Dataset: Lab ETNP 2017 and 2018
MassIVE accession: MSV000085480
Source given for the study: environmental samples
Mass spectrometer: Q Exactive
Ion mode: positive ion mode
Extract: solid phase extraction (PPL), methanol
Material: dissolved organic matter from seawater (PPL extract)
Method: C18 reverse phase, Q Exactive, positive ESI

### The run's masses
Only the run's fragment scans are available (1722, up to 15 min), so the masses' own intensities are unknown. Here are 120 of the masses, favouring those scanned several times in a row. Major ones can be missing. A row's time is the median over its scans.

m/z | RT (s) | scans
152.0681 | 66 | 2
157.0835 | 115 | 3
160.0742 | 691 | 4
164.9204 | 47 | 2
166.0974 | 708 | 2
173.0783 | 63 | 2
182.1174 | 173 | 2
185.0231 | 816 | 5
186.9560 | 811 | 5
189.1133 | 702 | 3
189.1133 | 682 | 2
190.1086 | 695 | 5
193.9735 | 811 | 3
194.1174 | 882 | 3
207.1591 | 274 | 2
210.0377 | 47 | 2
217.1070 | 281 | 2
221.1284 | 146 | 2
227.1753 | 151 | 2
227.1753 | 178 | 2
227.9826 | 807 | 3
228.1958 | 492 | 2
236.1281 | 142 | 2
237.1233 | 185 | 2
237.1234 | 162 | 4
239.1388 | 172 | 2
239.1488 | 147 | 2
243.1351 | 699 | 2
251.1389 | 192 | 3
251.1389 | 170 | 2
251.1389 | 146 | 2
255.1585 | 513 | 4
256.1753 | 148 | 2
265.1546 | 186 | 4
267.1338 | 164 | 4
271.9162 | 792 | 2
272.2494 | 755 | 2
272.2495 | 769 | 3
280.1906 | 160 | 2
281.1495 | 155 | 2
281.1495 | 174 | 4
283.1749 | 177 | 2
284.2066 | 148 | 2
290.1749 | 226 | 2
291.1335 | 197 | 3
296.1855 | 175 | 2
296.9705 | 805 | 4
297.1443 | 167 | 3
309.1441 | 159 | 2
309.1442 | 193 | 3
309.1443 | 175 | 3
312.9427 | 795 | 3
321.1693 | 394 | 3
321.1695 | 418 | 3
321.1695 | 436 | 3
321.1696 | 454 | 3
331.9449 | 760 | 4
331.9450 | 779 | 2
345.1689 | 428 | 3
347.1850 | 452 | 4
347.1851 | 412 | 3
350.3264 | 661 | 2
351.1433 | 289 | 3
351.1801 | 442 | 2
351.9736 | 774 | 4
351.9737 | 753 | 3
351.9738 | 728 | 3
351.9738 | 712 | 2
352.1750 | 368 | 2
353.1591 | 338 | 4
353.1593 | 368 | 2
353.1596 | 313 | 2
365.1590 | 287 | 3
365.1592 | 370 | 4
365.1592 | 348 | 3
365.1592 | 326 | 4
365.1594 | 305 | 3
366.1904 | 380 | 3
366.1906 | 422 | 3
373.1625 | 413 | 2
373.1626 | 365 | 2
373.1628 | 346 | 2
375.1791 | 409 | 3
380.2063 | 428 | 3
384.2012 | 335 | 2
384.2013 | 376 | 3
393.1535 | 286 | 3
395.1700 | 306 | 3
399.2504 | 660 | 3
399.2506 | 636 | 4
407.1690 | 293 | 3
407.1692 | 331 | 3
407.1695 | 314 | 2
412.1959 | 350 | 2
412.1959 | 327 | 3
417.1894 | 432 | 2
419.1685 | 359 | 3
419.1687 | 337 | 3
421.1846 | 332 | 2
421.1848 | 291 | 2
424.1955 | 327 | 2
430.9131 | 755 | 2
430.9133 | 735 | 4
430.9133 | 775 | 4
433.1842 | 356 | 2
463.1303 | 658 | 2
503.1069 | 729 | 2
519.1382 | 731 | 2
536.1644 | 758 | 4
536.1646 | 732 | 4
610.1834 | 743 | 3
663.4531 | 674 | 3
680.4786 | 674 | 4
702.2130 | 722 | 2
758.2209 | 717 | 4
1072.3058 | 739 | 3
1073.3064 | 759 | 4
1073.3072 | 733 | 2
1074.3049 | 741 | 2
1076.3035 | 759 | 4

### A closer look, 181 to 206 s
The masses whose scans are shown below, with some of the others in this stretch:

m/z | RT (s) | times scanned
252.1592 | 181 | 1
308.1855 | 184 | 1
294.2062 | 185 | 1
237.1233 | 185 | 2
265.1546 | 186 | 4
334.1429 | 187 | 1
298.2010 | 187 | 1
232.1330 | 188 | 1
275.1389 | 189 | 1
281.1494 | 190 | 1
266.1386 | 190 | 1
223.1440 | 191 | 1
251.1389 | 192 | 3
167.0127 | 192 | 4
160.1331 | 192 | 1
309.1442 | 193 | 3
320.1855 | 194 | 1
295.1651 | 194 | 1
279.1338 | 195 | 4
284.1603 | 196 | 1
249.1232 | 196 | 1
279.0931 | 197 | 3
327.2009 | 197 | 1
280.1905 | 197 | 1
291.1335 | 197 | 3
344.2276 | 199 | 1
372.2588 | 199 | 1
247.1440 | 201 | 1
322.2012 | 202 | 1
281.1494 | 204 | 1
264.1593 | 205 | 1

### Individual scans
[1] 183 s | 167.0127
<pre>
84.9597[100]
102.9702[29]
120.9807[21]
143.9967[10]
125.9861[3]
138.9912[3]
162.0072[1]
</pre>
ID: Likely inorganic or metal-containing ion. Confidence 0.80.

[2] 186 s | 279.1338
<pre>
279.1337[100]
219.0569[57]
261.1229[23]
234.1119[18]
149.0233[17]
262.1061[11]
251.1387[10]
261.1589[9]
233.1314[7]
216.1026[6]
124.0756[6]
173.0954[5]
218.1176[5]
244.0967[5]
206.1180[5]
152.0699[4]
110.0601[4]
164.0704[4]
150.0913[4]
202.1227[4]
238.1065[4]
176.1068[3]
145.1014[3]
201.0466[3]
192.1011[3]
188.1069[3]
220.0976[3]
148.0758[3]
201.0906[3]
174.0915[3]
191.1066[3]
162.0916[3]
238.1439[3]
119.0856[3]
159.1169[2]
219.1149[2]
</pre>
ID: Ion formula probably C14H19N2O4+. This scan alone may not settle the call.

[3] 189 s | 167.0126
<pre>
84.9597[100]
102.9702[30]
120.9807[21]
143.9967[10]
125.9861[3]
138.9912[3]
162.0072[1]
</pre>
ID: Likely inorganic or metal-containing ion. Confidence 0.80.

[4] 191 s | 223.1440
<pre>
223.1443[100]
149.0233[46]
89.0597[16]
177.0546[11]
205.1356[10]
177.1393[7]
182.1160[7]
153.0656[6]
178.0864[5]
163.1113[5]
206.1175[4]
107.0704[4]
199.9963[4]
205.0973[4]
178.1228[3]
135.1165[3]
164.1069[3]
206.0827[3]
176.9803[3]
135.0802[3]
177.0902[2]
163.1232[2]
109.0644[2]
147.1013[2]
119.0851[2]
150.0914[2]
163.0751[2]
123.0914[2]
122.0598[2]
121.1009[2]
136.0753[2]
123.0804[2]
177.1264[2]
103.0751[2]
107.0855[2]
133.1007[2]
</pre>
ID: Ion formula probably C12H19N2O2+.

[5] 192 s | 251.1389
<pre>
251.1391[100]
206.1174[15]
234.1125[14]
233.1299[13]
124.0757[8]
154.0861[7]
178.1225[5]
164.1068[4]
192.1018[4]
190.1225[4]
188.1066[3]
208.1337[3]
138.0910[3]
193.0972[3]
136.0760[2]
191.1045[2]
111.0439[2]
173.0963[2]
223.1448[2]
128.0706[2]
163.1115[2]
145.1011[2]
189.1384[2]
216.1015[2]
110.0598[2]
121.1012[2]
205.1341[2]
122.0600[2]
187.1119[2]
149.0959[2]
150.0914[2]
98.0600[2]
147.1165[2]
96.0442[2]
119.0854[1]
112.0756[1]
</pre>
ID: Ion C13H19N2O3+, likely [M+H]+ of C13H18N2O3; structure open. Confidence 0.71.

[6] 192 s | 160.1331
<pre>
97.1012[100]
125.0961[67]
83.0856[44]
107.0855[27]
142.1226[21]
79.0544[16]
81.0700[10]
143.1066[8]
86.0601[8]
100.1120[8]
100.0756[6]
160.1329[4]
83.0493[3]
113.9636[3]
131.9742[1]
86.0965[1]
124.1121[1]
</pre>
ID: Composition C8H18NO2+; not identified further. Confidence 1.00.

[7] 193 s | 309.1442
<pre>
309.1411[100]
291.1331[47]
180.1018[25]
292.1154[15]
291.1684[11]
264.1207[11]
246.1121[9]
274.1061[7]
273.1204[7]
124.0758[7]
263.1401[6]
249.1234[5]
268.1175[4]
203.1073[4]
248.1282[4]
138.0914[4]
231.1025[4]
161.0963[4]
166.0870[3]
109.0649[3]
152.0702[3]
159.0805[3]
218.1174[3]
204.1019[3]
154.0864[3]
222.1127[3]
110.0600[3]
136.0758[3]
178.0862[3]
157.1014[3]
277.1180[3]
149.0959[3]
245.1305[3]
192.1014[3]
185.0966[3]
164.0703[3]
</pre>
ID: Precursor loses H2O to 291.1331, H2O + NH3 to 274.1061, C2H4O2 to 249.1234, C5H7NO3 to 180.1018. Low-mass fragments fit 154.0864 C8H12NO2+, 152.0702 C8H10NO2+, 138.0914 C8H12NO+, 124.0758 C7H10NO+, 109.0649 C7H9O+.

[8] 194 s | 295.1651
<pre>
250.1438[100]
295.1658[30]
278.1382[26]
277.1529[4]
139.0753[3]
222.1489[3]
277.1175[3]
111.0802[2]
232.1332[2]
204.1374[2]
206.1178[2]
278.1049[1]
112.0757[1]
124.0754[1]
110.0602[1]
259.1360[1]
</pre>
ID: Composition C15H23N2O4+; not identified further. Confidence 0.99.

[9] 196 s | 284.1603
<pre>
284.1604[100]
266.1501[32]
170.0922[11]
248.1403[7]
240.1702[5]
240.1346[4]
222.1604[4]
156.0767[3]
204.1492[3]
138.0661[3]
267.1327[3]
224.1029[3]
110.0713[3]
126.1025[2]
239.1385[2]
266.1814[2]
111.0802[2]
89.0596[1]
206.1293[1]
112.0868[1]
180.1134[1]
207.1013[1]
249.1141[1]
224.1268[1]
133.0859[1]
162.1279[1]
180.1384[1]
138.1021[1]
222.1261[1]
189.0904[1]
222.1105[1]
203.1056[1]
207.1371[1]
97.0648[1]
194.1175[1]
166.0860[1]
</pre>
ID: Ion formula probably C13H22N3O4+. Confidence 0.85.

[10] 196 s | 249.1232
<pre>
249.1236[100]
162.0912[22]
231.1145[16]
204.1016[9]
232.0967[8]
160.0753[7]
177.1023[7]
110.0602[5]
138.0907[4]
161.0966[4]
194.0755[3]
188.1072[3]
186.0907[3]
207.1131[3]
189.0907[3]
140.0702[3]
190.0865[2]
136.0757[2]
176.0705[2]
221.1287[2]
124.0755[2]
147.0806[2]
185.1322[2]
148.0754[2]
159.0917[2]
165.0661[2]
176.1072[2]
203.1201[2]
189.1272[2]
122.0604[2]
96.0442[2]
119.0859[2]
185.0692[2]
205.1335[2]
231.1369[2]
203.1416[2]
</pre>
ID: Composition C13H17N2O3+; not identified further. Confidence 0.99.

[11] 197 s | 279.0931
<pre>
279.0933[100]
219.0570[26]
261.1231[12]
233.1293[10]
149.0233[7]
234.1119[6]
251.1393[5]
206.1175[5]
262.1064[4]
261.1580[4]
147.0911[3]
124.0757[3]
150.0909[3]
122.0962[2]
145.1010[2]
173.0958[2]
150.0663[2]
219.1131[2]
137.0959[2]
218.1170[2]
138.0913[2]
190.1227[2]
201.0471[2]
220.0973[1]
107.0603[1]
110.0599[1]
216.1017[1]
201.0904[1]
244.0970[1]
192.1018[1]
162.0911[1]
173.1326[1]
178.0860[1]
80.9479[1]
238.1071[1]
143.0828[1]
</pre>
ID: Ion formula probably C18H16OP+.

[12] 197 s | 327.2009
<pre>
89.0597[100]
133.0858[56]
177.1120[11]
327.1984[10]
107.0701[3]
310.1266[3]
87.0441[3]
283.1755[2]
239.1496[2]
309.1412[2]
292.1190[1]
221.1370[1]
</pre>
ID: Composition C14H31O8+; not identified further. Confidence 1.00.

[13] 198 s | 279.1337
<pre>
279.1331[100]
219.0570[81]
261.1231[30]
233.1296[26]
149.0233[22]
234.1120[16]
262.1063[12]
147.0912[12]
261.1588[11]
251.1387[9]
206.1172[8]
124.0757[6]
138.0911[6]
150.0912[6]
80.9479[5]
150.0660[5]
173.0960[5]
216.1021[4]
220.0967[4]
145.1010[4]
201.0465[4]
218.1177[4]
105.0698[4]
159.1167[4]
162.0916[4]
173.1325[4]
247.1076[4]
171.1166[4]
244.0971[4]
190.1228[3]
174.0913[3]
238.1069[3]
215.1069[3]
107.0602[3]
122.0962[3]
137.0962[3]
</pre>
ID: Composition C14H19N2O4+; not identified further. This scan alone may not settle the call.

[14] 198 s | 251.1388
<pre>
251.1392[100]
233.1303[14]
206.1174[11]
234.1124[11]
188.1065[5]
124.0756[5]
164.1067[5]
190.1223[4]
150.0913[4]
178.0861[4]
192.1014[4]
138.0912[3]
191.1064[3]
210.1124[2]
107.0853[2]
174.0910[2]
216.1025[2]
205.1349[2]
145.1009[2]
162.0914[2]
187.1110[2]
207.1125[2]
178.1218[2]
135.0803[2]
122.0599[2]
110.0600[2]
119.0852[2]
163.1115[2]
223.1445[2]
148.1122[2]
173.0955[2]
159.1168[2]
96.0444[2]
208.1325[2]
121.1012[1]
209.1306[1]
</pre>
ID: Ion C13H19N2O3+, likely [M+H]+ of C13H18N2O3; structure open. Confidence 0.72.

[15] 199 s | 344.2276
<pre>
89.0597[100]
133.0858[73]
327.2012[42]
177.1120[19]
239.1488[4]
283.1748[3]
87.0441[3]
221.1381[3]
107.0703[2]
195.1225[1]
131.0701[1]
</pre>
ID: C14H30O8, seen as [M+NH4]+; assigned to heptaethylene glycol, OCCOCCOCCOCCOCCOCCOCCO. Confidence 0.96.
Chance of each structure for C14H30O8 [M+NH4]+:
- heptaethylene glycol, OCCOCCOCCOCCOCCOCCOCCO: 0.96
- something else: 0.04

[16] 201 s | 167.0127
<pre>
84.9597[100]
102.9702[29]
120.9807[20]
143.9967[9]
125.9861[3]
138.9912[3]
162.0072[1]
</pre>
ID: Likely inorganic or metal-containing ion. Confidence 0.80.

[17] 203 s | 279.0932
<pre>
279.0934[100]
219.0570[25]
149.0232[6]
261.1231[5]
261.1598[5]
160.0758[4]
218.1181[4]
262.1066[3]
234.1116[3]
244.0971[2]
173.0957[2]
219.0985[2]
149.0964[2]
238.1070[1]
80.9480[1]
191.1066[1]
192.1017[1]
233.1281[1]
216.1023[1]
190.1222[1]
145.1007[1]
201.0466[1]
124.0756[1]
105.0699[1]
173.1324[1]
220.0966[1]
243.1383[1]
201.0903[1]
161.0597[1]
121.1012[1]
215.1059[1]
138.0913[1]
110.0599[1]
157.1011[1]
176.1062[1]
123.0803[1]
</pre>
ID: Ion formula probably C18H16OP+. This scan alone may not settle the call.

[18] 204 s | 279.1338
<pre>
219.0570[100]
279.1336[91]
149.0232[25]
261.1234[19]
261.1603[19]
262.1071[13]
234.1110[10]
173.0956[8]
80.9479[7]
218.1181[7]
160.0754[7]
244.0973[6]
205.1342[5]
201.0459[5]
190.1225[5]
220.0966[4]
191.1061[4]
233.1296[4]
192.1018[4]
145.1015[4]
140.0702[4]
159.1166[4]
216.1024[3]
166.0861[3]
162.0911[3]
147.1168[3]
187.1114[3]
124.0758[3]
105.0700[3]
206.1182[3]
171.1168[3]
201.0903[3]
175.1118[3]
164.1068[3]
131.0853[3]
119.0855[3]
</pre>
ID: Composition C14H19N2O4+; not identified further. This scan alone may not settle the call.

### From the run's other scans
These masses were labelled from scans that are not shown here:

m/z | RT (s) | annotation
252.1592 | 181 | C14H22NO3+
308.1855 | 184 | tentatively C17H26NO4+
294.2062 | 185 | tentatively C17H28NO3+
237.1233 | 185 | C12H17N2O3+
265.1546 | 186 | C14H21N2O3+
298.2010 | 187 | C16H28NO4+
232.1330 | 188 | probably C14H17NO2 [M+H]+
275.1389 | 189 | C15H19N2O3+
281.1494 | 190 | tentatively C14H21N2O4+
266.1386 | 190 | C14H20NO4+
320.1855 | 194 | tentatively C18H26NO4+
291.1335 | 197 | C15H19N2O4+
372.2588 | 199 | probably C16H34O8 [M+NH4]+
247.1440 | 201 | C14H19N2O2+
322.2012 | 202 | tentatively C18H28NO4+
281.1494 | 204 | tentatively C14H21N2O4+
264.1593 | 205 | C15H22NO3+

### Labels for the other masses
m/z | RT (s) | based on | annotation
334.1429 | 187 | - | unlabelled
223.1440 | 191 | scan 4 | tentatively C12H19N2O2+
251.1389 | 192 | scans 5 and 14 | probably C13H18N2O3 [M+H]+
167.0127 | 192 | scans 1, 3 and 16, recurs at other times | probably an inorganic or metal-containing ion (perhaps background, or a peak's tail)
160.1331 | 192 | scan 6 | C8H18NO2+
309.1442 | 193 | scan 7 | unlabelled
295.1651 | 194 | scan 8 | C15H23N2O4+
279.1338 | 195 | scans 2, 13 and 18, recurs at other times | tentatively C14H19N2O4+ (perhaps background, or a peak's tail)
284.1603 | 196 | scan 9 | tentatively C13H22N3O4+
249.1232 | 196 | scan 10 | C13H17N2O3+
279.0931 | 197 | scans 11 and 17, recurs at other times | tentatively C18H16OP+ (perhaps background, or a peak's tail)
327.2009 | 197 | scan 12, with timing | probably [M+H]+ of the molecule that gives 344.2276 (heptaethylene glycol), usually a lab contaminant
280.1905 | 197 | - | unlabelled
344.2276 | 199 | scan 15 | heptaethylene glycol, C14H30O8 [M+NH4]+, usually a lab contaminant

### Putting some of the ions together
- At 199 s, 2 masses probably come from one molecule, heptaethylene glycol (C14H30O8), usually a lab contaminant: 344.2276 [M+NH4]+ and 327.2009 [M+H]+.